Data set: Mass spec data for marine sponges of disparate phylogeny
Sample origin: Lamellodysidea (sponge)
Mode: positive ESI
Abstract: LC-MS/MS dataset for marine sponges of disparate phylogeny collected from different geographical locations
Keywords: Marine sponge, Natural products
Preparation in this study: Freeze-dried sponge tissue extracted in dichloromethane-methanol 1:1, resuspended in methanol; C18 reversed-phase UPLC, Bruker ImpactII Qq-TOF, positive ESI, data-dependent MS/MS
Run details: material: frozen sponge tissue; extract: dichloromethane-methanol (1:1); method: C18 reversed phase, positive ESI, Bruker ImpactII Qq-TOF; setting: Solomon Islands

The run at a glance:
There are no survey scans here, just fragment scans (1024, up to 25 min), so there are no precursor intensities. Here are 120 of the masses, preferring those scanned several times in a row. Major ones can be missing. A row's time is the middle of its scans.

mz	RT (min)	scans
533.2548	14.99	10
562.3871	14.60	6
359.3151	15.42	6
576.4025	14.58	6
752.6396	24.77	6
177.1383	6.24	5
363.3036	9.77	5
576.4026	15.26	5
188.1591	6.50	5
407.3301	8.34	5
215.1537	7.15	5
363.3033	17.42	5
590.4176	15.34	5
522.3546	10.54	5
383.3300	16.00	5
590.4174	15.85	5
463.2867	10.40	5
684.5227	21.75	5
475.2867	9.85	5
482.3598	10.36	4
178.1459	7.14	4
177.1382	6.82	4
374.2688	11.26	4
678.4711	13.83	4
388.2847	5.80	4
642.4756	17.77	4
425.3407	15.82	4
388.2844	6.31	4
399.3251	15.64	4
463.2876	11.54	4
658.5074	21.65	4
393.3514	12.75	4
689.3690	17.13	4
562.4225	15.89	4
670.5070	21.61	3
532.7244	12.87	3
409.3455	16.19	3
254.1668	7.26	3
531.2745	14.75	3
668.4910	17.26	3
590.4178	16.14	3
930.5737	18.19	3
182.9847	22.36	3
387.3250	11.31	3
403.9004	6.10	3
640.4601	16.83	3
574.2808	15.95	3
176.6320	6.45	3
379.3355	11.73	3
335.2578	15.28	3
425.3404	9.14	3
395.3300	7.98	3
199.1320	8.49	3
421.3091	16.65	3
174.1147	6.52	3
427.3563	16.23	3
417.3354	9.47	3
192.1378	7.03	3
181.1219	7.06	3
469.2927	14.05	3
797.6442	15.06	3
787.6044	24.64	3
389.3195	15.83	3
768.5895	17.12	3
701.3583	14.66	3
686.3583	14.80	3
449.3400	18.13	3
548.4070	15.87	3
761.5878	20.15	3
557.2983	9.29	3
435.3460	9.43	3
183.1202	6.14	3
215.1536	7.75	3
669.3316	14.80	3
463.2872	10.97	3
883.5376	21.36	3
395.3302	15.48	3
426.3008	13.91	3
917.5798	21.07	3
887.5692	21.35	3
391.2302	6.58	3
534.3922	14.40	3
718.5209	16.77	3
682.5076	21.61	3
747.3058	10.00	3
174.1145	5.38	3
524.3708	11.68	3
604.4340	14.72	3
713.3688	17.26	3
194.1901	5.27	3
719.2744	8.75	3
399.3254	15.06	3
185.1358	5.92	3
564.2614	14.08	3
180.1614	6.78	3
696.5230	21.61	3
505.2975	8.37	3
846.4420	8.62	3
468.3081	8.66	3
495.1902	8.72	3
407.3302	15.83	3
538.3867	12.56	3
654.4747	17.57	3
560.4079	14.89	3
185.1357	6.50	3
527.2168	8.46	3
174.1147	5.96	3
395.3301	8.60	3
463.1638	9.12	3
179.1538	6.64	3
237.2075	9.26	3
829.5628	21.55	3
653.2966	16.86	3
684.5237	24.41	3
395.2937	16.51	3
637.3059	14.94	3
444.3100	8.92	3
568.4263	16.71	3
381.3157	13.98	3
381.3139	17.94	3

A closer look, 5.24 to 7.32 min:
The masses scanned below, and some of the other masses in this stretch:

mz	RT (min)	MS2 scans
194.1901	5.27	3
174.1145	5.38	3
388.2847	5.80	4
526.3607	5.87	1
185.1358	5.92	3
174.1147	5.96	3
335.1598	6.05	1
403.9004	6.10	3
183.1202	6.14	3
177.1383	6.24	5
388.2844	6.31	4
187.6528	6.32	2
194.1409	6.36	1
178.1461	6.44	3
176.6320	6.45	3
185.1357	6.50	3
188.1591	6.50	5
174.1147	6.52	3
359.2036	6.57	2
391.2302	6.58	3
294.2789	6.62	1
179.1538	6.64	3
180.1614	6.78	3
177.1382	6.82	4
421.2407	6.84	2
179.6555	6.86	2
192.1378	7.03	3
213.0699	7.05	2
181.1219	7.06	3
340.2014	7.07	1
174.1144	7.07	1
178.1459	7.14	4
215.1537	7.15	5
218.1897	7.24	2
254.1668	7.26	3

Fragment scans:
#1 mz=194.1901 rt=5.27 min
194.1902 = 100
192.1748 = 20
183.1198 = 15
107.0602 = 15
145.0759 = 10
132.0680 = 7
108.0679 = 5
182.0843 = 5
Tentative composition C13H24N+.

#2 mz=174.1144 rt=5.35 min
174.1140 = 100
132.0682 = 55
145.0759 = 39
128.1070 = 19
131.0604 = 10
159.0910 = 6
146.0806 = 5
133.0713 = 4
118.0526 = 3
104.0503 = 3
Neutral losses: C3H6 to 132.0682. Small ions: 159.0910 C10H11N2+, 145.0759 C9H9N2+, 131.0604 C8H7N2+, 128.1070 C7H14NO+, 104.0503 C7H6N+.

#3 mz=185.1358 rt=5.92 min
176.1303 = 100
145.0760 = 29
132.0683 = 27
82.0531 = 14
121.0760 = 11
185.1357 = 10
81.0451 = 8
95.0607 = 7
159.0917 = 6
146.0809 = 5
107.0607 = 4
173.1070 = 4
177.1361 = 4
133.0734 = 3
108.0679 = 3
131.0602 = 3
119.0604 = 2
Unknown.

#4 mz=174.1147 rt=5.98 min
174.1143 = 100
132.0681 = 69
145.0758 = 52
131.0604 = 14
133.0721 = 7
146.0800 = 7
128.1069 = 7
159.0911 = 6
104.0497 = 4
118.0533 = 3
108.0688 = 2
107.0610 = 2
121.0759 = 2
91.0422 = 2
Neutral losses: C3H6 to 132.0681. Small ions: 159.0911 C10H11N2+, 145.0758 C9H9N2+, 131.0604 C8H7N2+, 104.0497 C7H6N+.

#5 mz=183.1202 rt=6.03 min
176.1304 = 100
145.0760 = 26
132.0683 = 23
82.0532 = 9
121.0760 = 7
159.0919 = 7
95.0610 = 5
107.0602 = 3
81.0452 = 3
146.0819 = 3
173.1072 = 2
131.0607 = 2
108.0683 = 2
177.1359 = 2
Unassigned.

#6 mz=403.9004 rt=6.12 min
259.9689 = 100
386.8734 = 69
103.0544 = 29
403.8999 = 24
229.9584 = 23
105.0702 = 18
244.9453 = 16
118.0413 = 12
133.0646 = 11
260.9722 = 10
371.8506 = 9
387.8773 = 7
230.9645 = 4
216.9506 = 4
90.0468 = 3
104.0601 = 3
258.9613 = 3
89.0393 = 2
Reads as inorganic or metal-containing ion. (p = 0.80)

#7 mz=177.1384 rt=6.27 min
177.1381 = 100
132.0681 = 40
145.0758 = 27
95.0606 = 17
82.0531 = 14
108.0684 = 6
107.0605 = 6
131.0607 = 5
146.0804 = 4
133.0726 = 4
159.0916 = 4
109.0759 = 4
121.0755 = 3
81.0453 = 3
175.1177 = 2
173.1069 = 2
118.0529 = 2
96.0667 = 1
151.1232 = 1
C11H17N2+; most likely C11H16N2 as [M+H]+. No structure assigned.

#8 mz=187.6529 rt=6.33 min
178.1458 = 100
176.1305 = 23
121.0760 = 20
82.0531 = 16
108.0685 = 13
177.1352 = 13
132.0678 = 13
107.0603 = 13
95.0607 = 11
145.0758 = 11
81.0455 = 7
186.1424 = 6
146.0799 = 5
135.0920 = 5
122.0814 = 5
No annotation.

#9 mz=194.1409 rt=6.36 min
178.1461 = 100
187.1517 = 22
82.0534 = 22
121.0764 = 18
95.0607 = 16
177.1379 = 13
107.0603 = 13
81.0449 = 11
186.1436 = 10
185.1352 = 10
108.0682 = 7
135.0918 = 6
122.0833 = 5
Small ions: 135.0918 C8H11N2+, 107.0603 C6H7N2+, 95.0607 C5H7N2+, 81.0449 C4H5N2+.

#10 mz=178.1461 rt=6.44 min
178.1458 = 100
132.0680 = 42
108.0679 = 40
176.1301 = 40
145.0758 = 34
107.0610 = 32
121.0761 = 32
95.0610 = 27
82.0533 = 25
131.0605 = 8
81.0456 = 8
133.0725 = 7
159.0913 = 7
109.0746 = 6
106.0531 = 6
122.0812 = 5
Small ions: 121.0761 C7H9N2+.

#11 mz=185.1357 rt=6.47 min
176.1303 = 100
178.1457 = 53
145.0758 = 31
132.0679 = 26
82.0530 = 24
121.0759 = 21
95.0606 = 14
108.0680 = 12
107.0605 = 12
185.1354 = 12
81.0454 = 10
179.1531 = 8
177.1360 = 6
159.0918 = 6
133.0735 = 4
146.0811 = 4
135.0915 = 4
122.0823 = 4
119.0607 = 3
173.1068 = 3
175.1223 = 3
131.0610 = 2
Unknown.

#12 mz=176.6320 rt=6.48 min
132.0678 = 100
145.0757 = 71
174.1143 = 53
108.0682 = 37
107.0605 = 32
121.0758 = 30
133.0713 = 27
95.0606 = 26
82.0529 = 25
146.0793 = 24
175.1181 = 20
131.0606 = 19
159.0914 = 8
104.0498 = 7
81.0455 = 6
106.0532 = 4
No confident match or formula.

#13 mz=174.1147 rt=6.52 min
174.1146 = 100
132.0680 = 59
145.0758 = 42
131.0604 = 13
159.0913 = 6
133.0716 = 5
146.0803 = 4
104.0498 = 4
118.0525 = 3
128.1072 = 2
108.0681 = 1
Neutral losses: C3H6 to 132.0680. Small ions: 159.0913 C10H11N2+, 145.0758 C9H9N2+, 131.0604 C8H7N2+, 104.0498 C7H6N+.

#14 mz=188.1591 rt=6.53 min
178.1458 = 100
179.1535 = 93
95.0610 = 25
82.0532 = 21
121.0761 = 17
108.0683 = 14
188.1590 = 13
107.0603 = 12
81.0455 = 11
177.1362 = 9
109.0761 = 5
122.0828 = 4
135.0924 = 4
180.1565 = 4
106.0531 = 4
No annotation.

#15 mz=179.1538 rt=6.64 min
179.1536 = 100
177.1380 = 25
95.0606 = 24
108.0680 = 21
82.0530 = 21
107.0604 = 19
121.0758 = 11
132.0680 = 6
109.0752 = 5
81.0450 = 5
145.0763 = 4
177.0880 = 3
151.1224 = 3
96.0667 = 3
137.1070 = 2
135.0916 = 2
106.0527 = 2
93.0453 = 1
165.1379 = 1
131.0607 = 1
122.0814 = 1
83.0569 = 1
Neutral losses: C2H4 to 151.1224. C11H19N2+; most likely C11H18N2 as [M+H]+. No structure assigned. (p = 0.86).
Possible structures for C11H18N2 [M+H]+ (probability):
2-heptylpyrazine, CCCCCCCc1cnccn1 (5%)
2-[(E)-oct-1-enyl]-1H-imidazole, CCCCCCC=Cc1ncc[nH]1 (5%)
not listed (90%)

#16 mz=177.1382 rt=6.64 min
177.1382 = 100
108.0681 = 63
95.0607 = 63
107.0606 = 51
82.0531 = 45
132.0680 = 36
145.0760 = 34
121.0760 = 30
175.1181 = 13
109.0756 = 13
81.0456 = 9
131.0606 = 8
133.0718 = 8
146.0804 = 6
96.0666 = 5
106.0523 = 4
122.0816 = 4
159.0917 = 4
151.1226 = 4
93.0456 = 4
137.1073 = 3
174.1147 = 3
Neutral losses: C4H8 to 121.0760, C5H8 to 109.0756. Peaks explained: 121.0760 C7H9N2+, 109.0756 C6H9N2+, 107.0606 C6H7N2+, 95.0607 C5H7N2+. C11H17N2+; most likely C11H16N2 as [M+H]+. No structure assigned. (p = 0.79).
Possible structures for C11H16N2 [M+H]+ (probability):
(Cyclohexylmethyl)pyrazine, c1cnc(CC2CCCCC2)cn1 (47%)
not listed (53%)

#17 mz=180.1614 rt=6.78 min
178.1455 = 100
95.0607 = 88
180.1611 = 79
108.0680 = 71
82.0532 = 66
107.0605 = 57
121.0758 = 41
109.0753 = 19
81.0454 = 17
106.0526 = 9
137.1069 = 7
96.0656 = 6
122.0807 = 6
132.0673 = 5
Small ions: 137.1069 C8H13N2+, 109.0753 C6H9N2+.

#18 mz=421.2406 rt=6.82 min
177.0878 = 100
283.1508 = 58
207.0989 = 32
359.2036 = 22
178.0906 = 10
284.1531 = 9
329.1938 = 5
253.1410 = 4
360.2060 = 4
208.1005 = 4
[M+H]+ of C16H32N6O7, probably COCOCN(COC)c1nc(N(COC)COC)nc(N(COC)COC)n1. (p = 0.75).
Possible structures for C16H32N6O7 [M+H]+ (probability):
COCOCN(COC)c1nc(N(COC)COC)nc(N(COC)COC)n1 (75%)
not listed (25%)

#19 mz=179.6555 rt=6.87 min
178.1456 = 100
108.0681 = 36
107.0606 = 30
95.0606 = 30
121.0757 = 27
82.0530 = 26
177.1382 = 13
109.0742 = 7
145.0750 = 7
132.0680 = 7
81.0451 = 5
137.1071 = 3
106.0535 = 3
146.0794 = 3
Unassigned.

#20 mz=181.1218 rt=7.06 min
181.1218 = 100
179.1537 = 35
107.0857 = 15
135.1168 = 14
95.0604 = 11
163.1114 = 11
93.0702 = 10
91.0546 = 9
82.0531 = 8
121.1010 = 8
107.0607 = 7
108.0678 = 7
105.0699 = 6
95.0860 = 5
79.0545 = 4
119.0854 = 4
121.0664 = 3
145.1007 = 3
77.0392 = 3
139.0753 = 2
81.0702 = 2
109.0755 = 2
Neutral losses: H2O to 163.1114, CH2O2 to 135.1168, C2H4O2 to 121.1010. Assigned ions: 163.1114 C11H15O+, 135.1168 C10H15+, 107.0857 C8H11+, 93.0702 C7H9+. C11H17O2+; most likely C11H16O2 as [M+H]+. No structure assigned. (p = 0.93).
Possible structures for C11H16O2 [M+H]+ (probability):
Dihydroactinidiolide, CC1(C)CCCC2(C)OC(=O)C=C12 (48%)
not listed (52%)

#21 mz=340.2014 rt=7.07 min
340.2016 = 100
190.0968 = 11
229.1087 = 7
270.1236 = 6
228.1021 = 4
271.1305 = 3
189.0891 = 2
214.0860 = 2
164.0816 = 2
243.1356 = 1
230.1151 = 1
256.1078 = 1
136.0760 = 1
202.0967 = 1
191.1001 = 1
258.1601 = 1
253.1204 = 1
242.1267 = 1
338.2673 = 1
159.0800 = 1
Tentative composition C20H26N3O2+. A better scan would help confirm this. (p = 0.73)

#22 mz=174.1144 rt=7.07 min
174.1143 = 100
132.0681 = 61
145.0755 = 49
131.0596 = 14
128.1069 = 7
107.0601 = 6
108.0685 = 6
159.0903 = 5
Neutral losses: C3H6 to 132.0681. Small ions: 145.0755 C9H9N2+, 131.0596 C8H7N2+, 107.0601 C6H7N2+.

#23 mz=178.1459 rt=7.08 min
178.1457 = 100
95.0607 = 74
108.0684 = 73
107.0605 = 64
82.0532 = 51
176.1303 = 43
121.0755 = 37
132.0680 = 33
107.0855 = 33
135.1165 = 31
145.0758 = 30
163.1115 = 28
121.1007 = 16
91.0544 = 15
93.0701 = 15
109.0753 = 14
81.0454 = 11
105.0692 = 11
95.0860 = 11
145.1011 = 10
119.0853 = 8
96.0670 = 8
Small ions: 135.1165 C10H15+, 121.1007 C9H13+, 121.0755 C7H9N2+, 107.0855 C8H11+, 107.0605 C6H7N2+.

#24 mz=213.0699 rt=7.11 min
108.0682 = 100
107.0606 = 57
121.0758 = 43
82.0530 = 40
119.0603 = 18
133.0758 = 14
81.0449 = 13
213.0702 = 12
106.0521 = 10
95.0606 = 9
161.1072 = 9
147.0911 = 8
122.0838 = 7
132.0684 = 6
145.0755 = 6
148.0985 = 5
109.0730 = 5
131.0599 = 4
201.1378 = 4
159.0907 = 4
Small ions: 133.0758 C8H9N2+, 121.0758 C7H9N2+, 119.0603 C7H7N2+, 107.0606 C6H7N2+, 81.0449 C4H5N2+. Tentative formulas, best first: C9H13N2O2S+, score 0.50.

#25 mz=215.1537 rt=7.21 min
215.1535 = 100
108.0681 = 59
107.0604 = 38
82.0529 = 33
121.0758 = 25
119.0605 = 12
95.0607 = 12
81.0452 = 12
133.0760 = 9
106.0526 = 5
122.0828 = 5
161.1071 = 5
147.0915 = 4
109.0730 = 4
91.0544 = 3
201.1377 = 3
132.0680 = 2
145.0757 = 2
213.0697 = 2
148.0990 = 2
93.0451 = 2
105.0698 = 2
C14H19N2+; most likely C14H18N2 as [M+H]+. No structure assigned. (p = 0.73)

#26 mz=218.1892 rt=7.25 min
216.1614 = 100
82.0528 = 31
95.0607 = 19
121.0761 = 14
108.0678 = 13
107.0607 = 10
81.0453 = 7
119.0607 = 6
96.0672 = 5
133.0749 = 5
No annotation.

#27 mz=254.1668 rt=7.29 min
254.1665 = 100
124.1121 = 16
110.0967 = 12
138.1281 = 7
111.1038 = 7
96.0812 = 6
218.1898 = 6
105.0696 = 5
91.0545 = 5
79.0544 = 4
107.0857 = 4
Neutral losses: HCl to 218.1898. Small ions: 138.1281 C9H16N+, 124.1121 C8H14N+, 110.0967 C7H12N+, 105.0696 C8H9+, 96.0812 C6H10N+. Tentative formulas, best first: C15H25ClN+, score 0.09.

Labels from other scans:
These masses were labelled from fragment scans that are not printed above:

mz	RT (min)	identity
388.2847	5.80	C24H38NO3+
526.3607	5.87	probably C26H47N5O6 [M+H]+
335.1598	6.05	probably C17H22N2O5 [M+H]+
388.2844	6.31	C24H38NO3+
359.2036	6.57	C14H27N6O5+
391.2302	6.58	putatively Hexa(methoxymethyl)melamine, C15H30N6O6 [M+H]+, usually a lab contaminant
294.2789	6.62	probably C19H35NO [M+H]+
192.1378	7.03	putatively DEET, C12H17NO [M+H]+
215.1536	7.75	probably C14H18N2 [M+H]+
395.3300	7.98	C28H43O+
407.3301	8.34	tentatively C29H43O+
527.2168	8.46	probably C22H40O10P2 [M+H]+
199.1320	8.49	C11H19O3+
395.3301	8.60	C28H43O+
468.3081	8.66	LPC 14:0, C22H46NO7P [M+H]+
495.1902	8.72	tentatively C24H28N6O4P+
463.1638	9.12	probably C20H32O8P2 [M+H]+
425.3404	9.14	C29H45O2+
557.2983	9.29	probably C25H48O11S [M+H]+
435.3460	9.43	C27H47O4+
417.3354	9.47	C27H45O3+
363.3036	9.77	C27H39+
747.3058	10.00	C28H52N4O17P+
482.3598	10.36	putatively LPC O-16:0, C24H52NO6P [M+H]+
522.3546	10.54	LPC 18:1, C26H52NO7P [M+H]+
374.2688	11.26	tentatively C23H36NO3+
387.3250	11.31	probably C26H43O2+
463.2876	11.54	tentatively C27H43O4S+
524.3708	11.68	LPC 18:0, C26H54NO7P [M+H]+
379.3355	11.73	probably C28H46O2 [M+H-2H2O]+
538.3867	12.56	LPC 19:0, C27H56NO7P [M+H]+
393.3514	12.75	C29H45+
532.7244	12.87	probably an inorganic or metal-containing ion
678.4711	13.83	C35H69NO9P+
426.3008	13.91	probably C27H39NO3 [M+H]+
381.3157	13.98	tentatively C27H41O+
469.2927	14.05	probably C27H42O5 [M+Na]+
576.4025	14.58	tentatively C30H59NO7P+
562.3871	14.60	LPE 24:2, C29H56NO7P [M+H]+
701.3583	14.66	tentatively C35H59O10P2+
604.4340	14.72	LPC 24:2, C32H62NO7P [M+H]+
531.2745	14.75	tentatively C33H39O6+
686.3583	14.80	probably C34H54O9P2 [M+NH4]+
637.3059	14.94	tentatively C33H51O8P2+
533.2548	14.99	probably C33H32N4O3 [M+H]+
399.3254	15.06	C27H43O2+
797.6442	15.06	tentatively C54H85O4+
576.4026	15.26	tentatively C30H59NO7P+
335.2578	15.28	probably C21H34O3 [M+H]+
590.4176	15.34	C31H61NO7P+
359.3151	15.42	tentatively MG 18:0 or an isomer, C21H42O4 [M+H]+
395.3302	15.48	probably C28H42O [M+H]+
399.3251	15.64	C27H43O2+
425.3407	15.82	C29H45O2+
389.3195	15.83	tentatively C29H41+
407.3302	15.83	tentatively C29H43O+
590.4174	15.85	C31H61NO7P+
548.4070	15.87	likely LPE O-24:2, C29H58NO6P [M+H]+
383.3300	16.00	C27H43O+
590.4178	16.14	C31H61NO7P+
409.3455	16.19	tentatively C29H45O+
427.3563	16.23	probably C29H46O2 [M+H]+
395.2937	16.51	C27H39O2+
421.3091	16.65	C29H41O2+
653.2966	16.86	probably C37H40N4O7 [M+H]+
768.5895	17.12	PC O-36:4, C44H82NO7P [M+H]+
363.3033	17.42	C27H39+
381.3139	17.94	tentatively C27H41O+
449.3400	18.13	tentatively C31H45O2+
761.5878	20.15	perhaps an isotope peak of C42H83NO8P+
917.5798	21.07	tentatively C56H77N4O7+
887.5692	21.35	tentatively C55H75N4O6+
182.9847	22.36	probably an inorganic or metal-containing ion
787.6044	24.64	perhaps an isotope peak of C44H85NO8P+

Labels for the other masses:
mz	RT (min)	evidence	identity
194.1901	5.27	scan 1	tentatively C13H24N+
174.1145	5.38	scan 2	not assigned
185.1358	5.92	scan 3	not assigned
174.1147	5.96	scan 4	not assigned
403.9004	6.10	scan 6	probably an inorganic or metal-containing ion
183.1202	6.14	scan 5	not assigned
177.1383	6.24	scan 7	probably C11H16N2 [M+H]+
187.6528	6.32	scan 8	not assigned
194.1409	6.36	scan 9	not assigned
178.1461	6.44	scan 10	not assigned
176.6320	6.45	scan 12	not assigned
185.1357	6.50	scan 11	not assigned
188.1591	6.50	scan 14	not assigned
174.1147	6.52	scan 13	not assigned
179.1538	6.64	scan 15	probably C11H18N2 [M+H]+
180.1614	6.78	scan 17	not assigned
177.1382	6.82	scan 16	probably C11H16N2 [M+H]+
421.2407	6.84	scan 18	likely COCOCN(COC)c1nc(N(COC)COC)nc(N(COC)COC)n1, C16H32N6O7 [M+H]+, usually a lab contaminant
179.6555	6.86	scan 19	not assigned
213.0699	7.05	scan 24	not assigned
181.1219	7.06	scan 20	probably C11H16O2 [M+H]+
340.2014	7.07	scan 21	tentatively C20H26N3O2+
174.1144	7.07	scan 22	not assigned
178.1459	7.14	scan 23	not assigned
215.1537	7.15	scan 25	probably C14H18N2 [M+H]+
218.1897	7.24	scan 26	not assigned
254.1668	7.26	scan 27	not assigned
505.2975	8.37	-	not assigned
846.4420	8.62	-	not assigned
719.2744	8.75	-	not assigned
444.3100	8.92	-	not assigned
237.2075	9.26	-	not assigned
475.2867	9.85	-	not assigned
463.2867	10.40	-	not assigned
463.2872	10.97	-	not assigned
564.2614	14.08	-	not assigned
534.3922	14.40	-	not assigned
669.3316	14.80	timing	probably [M+H]+ of the molecule that gives 686.3583 (C34H54O9P2)
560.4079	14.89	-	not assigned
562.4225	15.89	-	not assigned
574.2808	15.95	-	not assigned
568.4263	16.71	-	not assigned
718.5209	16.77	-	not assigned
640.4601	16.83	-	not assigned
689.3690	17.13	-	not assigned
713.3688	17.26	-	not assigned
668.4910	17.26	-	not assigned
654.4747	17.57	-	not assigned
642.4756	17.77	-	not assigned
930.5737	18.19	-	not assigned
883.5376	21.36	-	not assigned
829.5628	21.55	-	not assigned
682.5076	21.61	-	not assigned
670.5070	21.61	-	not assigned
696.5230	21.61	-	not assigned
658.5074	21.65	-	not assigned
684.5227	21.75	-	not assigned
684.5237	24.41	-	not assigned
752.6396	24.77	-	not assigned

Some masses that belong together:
- At 14.80 min, 2 masses probably come from one molecule, C34H54O9P2: 686.3583 [M+NH4]+ and 669.3316 [M+H]+.